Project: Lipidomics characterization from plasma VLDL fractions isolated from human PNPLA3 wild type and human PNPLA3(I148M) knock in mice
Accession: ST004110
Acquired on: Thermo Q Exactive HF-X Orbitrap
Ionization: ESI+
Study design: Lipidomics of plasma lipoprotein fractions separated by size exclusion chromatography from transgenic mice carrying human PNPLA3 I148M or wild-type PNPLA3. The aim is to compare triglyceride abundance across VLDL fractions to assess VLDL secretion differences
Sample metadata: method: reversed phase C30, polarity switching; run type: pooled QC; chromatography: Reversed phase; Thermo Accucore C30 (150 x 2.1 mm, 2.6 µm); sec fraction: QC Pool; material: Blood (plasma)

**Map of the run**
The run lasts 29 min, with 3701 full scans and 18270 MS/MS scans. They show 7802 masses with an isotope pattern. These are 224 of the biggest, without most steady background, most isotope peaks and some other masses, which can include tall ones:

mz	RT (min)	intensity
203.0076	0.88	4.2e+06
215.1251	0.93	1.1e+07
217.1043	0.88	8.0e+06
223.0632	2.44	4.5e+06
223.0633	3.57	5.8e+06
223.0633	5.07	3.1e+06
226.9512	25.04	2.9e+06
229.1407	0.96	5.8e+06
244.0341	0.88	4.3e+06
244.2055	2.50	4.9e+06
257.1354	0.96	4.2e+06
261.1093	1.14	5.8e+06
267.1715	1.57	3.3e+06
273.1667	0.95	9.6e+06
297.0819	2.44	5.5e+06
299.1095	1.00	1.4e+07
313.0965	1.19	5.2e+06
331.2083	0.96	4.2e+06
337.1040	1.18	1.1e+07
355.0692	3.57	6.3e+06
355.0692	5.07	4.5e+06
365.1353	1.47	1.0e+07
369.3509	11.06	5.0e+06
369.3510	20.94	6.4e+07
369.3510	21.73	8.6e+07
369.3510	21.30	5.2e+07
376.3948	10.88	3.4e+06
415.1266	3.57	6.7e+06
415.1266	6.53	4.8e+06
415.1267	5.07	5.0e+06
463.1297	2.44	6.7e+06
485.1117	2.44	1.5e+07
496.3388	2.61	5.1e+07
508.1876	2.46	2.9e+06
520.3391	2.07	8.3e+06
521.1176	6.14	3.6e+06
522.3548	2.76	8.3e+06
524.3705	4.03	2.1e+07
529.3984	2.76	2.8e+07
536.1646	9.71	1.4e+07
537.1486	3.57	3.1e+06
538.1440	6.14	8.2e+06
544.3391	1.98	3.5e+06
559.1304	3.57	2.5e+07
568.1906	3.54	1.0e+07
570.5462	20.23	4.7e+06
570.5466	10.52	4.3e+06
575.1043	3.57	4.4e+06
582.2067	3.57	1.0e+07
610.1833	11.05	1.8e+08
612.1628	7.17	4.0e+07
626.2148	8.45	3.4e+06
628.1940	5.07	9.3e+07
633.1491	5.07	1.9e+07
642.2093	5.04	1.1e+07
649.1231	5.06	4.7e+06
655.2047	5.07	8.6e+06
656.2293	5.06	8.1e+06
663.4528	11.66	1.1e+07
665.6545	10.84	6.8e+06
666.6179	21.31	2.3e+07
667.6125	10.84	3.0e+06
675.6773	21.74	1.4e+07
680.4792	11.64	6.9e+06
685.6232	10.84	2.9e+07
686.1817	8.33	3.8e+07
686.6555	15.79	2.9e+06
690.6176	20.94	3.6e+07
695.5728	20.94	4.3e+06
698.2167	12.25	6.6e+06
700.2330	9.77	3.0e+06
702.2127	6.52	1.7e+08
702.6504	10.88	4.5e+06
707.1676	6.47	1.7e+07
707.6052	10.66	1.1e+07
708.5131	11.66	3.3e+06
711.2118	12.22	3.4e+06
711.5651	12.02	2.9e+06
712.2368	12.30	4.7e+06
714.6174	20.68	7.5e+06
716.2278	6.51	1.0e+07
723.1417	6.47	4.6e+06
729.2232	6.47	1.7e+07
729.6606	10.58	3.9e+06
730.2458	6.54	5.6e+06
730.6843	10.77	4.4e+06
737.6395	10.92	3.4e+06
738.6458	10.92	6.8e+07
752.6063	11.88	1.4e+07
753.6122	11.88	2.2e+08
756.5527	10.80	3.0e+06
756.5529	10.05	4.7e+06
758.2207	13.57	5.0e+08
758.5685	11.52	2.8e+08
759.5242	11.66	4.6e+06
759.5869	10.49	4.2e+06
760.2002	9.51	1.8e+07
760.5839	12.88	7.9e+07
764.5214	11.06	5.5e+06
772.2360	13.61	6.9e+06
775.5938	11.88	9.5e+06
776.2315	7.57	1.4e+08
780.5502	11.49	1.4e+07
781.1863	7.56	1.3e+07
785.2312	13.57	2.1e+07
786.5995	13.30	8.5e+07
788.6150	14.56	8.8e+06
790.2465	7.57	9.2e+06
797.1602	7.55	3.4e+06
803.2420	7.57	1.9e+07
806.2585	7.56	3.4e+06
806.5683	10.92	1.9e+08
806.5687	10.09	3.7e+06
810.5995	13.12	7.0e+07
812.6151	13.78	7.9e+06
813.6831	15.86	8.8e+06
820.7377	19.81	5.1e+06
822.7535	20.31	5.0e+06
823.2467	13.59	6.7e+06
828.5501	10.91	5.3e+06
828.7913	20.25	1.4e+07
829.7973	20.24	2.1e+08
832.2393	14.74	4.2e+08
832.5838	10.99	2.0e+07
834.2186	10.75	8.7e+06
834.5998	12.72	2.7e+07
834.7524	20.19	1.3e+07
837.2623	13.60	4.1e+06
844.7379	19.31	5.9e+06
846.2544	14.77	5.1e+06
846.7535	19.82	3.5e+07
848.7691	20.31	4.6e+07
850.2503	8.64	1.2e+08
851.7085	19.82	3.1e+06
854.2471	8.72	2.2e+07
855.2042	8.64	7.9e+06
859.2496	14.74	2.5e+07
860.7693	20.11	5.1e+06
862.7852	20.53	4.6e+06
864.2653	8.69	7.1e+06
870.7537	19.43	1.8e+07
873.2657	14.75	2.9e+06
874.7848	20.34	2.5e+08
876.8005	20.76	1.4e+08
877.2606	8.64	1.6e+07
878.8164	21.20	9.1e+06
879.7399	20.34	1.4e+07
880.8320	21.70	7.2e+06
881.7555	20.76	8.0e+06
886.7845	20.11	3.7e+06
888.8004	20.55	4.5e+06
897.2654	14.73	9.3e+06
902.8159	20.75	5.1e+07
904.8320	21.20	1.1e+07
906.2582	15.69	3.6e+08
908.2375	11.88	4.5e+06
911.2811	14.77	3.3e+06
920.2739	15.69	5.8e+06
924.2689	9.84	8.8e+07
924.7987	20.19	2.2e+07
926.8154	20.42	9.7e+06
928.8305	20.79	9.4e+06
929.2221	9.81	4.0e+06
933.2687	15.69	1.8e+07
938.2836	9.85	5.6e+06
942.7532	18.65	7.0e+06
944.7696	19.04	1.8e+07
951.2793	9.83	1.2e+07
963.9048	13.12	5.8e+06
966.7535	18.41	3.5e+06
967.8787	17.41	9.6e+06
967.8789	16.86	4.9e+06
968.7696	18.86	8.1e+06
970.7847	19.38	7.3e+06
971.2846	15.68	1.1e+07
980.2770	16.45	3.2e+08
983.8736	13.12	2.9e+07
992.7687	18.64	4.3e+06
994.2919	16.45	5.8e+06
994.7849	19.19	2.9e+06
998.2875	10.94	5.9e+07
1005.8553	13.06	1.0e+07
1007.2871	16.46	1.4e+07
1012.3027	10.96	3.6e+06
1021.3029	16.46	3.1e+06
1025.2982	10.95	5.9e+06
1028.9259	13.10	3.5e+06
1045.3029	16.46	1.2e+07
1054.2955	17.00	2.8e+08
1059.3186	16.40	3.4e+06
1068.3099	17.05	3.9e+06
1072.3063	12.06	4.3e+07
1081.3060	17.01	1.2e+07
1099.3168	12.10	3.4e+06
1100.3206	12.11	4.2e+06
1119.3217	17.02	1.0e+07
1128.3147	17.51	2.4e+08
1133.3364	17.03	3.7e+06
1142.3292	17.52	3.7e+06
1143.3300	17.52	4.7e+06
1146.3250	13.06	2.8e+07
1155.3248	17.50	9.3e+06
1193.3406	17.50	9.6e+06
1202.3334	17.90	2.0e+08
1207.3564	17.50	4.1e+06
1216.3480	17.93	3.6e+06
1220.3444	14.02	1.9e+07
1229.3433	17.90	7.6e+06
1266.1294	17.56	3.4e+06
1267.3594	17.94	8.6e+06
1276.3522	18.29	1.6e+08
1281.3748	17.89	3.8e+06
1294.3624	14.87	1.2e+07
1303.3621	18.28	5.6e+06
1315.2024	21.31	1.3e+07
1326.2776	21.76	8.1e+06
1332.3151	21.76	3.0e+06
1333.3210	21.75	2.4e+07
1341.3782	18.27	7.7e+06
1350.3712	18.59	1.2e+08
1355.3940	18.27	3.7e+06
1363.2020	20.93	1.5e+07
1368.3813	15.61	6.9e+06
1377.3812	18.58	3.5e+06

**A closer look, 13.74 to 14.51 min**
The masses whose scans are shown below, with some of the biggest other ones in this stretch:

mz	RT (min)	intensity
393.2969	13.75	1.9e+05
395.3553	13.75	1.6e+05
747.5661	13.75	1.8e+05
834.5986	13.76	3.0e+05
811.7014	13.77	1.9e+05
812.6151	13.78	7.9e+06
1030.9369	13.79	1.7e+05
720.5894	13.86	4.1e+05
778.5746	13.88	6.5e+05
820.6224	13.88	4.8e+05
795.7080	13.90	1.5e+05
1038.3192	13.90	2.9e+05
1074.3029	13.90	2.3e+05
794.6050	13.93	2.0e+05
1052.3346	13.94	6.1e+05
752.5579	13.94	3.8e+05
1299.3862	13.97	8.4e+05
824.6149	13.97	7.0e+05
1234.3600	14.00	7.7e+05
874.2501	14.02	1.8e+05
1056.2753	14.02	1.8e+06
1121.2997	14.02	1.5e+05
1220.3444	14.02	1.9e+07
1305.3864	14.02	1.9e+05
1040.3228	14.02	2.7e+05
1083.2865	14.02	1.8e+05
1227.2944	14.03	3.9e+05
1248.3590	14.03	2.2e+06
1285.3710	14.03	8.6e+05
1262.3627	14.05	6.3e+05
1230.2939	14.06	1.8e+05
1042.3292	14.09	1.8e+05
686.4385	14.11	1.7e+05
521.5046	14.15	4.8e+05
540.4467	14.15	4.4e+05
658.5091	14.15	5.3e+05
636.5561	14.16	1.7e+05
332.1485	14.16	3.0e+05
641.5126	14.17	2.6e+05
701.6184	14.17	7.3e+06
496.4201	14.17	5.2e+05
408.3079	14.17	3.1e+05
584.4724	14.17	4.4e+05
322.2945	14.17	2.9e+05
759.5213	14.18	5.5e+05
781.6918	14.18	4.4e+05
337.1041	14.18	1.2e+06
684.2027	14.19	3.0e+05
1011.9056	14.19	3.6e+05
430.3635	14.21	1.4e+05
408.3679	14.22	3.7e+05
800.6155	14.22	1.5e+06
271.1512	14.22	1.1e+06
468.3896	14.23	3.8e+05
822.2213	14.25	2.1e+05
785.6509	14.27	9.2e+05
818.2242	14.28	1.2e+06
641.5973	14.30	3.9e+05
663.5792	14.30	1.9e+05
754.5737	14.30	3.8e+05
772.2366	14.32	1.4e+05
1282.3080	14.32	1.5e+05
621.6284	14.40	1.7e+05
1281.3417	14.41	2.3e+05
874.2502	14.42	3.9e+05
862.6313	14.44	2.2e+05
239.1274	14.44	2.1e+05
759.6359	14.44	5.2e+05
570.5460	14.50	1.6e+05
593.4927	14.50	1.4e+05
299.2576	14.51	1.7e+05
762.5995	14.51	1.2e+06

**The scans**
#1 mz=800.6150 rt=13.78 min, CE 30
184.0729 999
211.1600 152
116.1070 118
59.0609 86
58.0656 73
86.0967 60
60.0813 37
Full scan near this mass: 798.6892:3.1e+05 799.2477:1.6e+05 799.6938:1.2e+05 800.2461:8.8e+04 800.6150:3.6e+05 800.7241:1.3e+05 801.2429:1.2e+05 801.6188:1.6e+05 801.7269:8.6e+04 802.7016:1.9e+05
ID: Composition C45H87NO8P+; not identified further. Confidence 0.92.
Annotated peaks: 184.0729 C5H15NO4P+; 116.1070 C6H14NO+; 86.0967 C5H12N+; 58.0656 C3H8N+

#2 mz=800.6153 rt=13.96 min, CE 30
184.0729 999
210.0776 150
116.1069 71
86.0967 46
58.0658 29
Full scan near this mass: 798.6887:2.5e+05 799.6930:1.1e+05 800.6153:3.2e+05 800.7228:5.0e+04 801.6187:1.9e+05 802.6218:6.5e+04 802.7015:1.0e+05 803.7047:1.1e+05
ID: Composition C45H87NO8P+; not identified further. Confidence 0.92.
Annotated peaks: 184.0729 C5H15NO4P+; 116.1069 C6H14NO+; 86.0967 C5H12N+

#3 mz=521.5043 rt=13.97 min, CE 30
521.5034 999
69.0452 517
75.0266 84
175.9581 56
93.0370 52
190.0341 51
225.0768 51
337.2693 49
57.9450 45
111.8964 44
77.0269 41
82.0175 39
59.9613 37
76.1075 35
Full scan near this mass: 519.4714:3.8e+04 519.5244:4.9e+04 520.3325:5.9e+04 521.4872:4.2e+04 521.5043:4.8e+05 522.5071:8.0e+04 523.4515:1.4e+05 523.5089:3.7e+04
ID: Fragments with one fitting formula: 69.0452 C3H5N2+. Tentative formulas, best first: C33H65N2O2+ 0.09. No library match.

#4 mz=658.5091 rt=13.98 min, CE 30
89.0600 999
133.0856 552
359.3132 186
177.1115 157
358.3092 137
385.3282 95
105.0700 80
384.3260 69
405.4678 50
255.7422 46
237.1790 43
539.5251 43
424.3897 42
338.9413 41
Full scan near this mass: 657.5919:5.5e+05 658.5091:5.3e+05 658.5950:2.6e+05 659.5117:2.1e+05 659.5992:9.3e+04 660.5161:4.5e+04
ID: Ion C33H72NO11+, likely [M+NH4]+ of C33H68O11; structure open. Confidence 0.90.
Annotated peaks: 177.1115 C8H17O4+; 133.0856 C6H13O3+; 105.0700 C8H9+; 89.0600 C4H9O2+

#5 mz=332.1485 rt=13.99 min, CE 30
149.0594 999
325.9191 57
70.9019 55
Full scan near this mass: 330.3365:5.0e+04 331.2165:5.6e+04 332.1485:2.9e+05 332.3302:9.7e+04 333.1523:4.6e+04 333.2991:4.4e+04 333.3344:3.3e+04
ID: Composition C18H22NO5+; not identified further. Confidence 0.90.
Annotated peaks: 149.0594 C9H9O2+

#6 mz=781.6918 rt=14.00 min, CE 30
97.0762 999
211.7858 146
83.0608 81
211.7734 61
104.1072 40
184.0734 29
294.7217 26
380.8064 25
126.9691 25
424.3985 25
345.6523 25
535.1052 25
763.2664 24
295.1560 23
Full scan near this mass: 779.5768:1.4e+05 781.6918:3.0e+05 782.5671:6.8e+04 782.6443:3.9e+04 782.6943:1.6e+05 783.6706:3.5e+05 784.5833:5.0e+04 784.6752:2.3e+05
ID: Fragments with one fitting formula: 97.0762 C5H9N2+, 83.0608 C4H7N2+. Formula: undetermined. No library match.

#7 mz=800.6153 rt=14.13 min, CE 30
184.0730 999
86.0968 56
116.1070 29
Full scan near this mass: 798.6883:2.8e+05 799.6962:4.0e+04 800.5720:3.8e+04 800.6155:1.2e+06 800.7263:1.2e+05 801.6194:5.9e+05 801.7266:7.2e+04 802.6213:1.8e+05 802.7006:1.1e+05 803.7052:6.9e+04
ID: Composition C45H87NO8P+; not identified further. Confidence 1.00. Likely class: Glycerophospholipids.
Annotated peaks: 184.0730 C5H15NO4P+; 86.0968 C5H12N+

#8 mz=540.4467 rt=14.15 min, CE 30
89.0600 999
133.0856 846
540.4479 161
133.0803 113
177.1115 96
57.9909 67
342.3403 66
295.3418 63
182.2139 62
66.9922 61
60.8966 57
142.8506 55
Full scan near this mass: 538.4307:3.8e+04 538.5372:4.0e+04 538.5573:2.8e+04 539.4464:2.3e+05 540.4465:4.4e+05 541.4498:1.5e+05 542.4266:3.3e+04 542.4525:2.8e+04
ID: [M+NH4]+ of C28H58O8; a weak lead is CCCCCCCCCCCCCCOCCOCCOCCOCCOCCOCCOCCO or something close to it. Confidence 0.52.
Possible structures for C28H58O8 [M+NH4]+ (probability): CCCCCCCCCCCCCCOCCOCCOCCOCCOCCOCCOCCO: 0.34; none of these: 0.66

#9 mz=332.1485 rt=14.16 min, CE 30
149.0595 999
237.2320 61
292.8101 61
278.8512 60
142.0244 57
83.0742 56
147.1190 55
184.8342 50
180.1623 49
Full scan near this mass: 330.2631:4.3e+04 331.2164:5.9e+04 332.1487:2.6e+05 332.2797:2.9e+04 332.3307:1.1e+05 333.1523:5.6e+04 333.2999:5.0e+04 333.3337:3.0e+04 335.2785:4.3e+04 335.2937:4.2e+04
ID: Best ion formula, uncertain: C18H22NO5+. Confidence 0.59.
Annotated peaks: 149.0595 C9H9O2+

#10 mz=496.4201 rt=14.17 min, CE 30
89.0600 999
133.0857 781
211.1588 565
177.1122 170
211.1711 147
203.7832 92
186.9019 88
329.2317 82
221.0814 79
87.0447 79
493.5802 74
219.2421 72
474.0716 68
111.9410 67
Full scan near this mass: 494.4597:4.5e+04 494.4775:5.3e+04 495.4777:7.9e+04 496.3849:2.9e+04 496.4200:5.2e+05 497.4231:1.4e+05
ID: Ion C26H58NO7+, likely [M+NH4]+ of C26H54O7; structure open. This scan alone may not settle the call. Confidence 0.85.
Possible structures for C26H54O7 [M+NH4]+ (probability): 3,6,9,12,15,18-Hexaoxadotriacontan-1-ol, CCCCCCCCCCCCCCOCCOCCOCCOCCOCCOCCO: 0.28; CCCCCCCCCCCCC(C)OCCOCCOCCOCCOCCOCCO (in silico): 0.05; none of these: 0.67
Annotated peaks: 87.0447 C4H7O2+

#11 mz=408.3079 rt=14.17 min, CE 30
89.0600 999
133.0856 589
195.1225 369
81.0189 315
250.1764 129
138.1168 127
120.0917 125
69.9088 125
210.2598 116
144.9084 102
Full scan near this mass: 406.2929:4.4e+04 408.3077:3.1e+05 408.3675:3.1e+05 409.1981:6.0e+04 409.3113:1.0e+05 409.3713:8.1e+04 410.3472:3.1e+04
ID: Fragments with one fitting formula: 133.0856 C6H13O3+, 89.0600 C4H9O2+. Commonly read as 133.0856 (polyethylene glycol unit), 89.0600 (polyethylene glycol unit), though other structures fit. Formula: undetermined. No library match. The spectrum may be mixed.

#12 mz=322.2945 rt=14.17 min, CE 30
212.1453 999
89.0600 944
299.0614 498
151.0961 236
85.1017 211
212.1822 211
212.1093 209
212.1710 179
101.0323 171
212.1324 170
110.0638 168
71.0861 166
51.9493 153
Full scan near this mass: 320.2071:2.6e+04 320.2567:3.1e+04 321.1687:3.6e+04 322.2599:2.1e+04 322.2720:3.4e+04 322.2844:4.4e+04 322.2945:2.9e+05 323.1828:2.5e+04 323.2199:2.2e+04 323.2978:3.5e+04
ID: Best ion formula, uncertain: C17H40NO4+. This spectrum alone may not be enough to confirm it. Some main peaks are unassigned, so the spectrum may be mixed.

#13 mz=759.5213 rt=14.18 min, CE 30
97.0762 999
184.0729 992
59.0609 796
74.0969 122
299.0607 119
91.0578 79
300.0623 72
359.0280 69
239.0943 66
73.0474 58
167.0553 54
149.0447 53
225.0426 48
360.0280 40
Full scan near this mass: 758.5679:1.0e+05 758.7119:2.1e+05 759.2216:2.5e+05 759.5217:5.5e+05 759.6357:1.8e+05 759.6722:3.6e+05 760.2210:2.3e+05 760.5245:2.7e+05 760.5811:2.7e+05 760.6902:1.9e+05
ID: Fragments with one fitting formula: 149.0447 C5H9O5+, 97.0762 C5H9N2+, 74.0969 C4H12N+, 59.0609 C2H7N2+. Formula: undetermined. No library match. The spectrum may be mixed.

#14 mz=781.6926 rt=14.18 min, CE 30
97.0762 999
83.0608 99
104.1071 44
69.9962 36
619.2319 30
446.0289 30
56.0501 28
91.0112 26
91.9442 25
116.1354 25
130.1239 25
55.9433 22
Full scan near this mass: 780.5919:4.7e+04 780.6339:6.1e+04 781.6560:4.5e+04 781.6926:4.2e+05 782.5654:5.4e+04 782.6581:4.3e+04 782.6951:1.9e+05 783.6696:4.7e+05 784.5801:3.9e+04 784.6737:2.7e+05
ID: Fragments with one fitting formula: 97.0762 C5H9N2+, 83.0608 C4H7N2+. Formula: undetermined. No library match.

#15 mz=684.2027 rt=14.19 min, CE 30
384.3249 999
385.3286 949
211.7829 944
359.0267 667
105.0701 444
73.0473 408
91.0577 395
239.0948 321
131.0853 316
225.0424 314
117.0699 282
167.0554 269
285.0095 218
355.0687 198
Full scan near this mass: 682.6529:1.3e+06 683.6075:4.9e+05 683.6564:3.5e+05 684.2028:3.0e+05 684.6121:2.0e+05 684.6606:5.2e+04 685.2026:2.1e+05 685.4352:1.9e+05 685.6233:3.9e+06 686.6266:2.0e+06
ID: Fragments with one fitting formula: 131.0853 C10H11+, 117.0699 C9H9+, 105.0701 C8H9+. Formula: undetermined. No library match.

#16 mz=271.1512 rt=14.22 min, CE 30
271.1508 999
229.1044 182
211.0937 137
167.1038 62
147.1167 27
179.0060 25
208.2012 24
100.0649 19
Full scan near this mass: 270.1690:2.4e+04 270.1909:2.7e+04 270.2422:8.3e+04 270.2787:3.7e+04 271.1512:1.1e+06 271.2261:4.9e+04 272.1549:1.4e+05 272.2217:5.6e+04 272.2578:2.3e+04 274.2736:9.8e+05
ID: Mass differences fit C3H6 to 229.1044. Fragments with one fitting formula: 147.1167 C11H15+. Formula: undetermined. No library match.

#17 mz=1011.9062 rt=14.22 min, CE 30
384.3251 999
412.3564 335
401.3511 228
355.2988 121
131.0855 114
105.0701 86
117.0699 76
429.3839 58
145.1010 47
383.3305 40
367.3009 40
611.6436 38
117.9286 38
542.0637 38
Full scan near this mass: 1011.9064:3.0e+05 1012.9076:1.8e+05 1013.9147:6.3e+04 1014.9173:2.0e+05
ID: Fragments with one fitting formula: 131.0855 C10H11+, 117.0699 C9H9+, 105.0701 C8H9+. Formula: undetermined. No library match.

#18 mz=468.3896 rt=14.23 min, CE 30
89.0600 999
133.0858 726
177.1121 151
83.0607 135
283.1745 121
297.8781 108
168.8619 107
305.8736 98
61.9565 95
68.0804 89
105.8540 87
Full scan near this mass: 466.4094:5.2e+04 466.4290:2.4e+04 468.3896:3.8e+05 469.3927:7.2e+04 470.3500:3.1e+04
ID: Ion C24H54NO7+, likely [M+NH4]+ of C24H50O7; structure open. Confidence 0.74. Likely class: Organooxygen compounds.
Possible structures for C24H50O7 [M+NH4]+ (probability): Hexaethylene glycol monododecyl ether, CCCCCCCCCCCCOCCOCCOCCOCCOCCOCCO: 0.14; CCCCCCCCCCC(C)OCCOCCOCCOCCOCCOCCO (in silico): 0.10; CC(C)CC(C)CC(CC(C)C)OCCOCCOCCOCCOCCOCCO: 0.05; none of these: 0.71
Annotated peaks: 283.1745 C12H27O7+

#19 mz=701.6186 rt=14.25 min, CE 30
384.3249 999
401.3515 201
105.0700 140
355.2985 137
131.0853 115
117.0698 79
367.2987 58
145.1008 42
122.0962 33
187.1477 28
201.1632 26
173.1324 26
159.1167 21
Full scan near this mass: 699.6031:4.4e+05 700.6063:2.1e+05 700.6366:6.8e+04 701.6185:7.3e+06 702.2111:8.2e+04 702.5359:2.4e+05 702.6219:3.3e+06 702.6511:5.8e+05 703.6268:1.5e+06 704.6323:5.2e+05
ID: Best ion formula, uncertain: C44H81N2O4+. Confidence 0.67.
Possible structures for C44H80N2O4 [M+H]+ (probability): CCCCCCC(O)CCCCCCCCCCC(=O)NCc1cccc(CNC(=O)CCCCCCCCCCC(O)CCCCCC)c1: 0.51; none of these: 0.49
Annotated peaks: 145.1008 C11H13+; 131.0853 C10H11+; 117.0698 C9H9+; 105.0700 C8H9+

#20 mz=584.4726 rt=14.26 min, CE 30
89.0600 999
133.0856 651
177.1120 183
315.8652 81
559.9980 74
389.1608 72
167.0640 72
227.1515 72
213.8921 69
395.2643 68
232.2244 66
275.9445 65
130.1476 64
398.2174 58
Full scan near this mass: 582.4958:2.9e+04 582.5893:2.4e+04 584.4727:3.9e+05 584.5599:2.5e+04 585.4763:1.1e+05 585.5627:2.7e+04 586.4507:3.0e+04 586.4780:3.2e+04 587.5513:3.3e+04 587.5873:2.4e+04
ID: Best ion formula, uncertain: C30H66NO9+. This spectrum alone may not be enough to confirm it. Confidence 0.68.
Possible structures for C30H62O9 [M+NH4]+ (probability): CCCCCCCCCCCCCCOCCOCCOCCOCCOCCOCCOCCOCCO: 0.31; none of these: 0.69
Annotated peaks: 177.1120 C8H17O4+; 133.0856 C6H13O3+; 89.0600 C4H9O2+

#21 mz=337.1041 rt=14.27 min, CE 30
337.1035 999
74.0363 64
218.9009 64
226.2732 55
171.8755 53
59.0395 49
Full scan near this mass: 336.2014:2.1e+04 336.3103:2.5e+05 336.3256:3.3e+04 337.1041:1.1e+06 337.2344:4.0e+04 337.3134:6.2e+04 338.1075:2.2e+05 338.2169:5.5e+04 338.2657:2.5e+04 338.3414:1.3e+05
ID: Best ion formula, uncertain: C18H18NaO5+. This ion alone may not settle the call.

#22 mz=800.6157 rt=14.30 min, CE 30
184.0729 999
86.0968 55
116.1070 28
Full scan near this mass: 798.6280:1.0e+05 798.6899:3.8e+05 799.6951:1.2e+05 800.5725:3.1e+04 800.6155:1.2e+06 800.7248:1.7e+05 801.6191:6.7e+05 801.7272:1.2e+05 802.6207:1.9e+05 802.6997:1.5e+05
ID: Composition C45H87NO8P+; not identified further. Confidence 1.00.
Annotated peaks: 184.0729 C5H15NO4P+; 86.0968 C5H12N+

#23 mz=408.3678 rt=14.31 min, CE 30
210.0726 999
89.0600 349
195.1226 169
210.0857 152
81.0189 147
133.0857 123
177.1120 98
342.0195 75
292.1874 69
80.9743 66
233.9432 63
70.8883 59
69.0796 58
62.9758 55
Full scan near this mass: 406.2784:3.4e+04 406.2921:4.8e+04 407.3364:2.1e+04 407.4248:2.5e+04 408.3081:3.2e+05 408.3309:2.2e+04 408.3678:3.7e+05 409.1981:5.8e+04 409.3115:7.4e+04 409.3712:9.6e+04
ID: Best ion formula, uncertain: C22H50NO5+. This spectrum alone may not be enough to confirm it. Some main peaks are unassigned, so the spectrum may be mixed.

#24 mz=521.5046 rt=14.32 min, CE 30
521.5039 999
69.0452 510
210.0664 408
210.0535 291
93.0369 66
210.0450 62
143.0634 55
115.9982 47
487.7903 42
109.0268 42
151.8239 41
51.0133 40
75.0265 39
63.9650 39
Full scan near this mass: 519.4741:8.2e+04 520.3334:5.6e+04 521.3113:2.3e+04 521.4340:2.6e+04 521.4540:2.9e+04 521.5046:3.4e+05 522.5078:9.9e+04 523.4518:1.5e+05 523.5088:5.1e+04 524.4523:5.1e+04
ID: Fragments with one fitting formula: 69.0452 C3H5N2+. Formula: undetermined. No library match.

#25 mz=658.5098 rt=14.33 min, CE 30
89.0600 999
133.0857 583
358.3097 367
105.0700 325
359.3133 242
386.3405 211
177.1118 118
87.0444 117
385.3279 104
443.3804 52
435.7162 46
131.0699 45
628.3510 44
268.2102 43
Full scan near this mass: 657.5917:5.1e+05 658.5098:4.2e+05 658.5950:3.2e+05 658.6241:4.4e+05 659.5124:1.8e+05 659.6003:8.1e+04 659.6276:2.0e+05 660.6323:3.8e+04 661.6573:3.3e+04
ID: Best ion formula, uncertain: C33H72NO11+. Confidence 0.74. The spectrum may be mixed.
Annotated peaks: 358.3097 C24H40NO+; 177.1118 C8H17O4+; 133.0857 C6H13O3+; 131.0699 C6H11O3+; 105.0700 C8H9+; 89.0600 C4H9O2+; 87.0444 C4H7O2+

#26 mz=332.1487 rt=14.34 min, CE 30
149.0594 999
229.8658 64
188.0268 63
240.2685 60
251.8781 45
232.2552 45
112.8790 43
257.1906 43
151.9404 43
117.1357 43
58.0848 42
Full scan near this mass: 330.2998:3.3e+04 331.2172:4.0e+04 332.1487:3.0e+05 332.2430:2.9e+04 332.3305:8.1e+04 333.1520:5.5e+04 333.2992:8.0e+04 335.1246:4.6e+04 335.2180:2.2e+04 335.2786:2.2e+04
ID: Best ion formula, uncertain: C18H22NO5+. Confidence 0.77.
Annotated peaks: 149.0594 C9H9O2+

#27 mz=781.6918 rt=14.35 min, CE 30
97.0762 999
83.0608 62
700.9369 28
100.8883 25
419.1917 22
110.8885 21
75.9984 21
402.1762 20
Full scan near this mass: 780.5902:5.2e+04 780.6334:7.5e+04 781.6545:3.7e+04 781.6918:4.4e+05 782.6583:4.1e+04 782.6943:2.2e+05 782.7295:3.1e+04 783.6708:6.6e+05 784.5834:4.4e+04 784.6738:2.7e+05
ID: Fragments with one fitting formula: 97.0762 C5H9N2+, 83.0608 C4H7N2+. Formula: undetermined. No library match.

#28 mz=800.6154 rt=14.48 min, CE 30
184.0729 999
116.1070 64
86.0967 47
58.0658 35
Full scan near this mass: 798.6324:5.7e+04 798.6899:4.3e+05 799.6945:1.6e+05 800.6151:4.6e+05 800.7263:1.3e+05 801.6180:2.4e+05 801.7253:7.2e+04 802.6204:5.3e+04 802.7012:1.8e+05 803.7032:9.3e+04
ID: Composition C45H87NO8P+; not identified further. Confidence 0.92. Likely class: Glycerophospholipids.
Annotated peaks: 184.0729 C5H15NO4P+; 116.1070 C6H14NO+; 86.0967 C5H12N+

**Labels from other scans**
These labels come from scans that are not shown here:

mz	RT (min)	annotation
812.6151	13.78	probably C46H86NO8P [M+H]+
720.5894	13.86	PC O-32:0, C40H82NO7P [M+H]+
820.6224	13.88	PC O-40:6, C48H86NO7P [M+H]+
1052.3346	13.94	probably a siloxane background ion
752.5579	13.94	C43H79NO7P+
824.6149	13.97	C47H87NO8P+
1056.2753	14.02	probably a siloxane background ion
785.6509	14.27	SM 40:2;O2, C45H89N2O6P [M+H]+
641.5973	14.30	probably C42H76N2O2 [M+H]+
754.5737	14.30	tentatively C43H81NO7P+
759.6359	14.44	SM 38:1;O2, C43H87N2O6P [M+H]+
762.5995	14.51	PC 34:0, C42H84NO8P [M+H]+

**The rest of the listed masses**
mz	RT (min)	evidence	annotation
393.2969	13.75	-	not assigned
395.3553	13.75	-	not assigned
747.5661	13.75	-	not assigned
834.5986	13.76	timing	probably [M+Na]+ of the molecule that gives 812.6151 (C46H86NO8P)
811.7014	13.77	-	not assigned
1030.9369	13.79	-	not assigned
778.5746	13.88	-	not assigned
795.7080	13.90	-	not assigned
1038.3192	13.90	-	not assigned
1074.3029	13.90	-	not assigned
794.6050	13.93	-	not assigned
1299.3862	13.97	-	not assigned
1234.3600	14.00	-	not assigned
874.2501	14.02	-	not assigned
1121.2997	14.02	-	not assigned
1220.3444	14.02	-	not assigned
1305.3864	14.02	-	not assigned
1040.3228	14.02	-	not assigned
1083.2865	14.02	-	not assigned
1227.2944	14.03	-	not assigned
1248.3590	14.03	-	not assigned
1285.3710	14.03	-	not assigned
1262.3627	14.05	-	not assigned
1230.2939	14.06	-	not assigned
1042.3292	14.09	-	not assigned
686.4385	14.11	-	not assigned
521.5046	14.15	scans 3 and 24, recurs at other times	not assigned (perhaps background, or a peak's tail)
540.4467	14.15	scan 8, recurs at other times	tentatively CCCCCCCCCCCCCCOCCOCCOCCOCCOCCOCCOCCO or an isomer, C28H58O8 [M+NH4]+, usually a lab contaminant (perhaps background, or a peak's tail)
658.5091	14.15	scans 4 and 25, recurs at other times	probably C33H68O11 [M+NH4]+ (perhaps background, or a peak's tail)
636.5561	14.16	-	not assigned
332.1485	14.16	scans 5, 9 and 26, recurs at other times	C18H22NO5+ (perhaps background, or a peak's tail)
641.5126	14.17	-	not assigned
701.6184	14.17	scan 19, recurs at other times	tentatively C44H81N2O4+ (perhaps background, or a peak's tail)
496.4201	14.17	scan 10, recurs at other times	probably C26H54O7 [M+NH4]+ (perhaps background, or a peak's tail)
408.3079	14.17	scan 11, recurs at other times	not assigned (perhaps background, or a peak's tail)
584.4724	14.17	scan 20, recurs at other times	tentatively C30H66NO9+ (perhaps background, or a peak's tail)
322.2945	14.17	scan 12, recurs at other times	tentatively C17H40NO4+ (the spectrum may be mixed) (perhaps background, or a peak's tail)
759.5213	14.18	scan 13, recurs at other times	not assigned (perhaps background, or a peak's tail)
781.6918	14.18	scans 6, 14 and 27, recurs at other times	not assigned (perhaps background, or a peak's tail)
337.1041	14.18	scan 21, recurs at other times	tentatively C18H18NaO5+ (perhaps background, or a peak's tail)
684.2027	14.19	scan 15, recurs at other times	not assigned (perhaps background, or a peak's tail)
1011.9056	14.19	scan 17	not assigned
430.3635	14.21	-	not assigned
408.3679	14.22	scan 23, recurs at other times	tentatively C22H50NO5+ (the spectrum may be mixed) (perhaps background, or a peak's tail)
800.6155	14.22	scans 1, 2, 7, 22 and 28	C45H87NO8P+
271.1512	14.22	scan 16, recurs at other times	not assigned (perhaps background, or a peak's tail)
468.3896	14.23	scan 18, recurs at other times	probably C24H50O7 [M+NH4]+ (perhaps background, or a peak's tail)
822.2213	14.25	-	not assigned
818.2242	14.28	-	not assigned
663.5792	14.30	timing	probably [M+Na]+ of the molecule that gives 641.5973 (C42H76N2O2)
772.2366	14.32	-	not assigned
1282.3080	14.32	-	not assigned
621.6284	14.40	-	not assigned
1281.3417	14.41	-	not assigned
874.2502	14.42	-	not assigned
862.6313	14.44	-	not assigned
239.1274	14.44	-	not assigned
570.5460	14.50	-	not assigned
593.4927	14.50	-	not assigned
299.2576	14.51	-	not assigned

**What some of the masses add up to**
- At 13.78 min, 2 masses probably come from one molecule, C46H86NO8P: 812.6151 [M+H]+ and 834.5986 [M+Na]+.
- At 14.30 min, 2 masses probably come from one molecule, C42H76N2O2: 641.5973 [M+H]+ and 663.5792 [M+Na]+.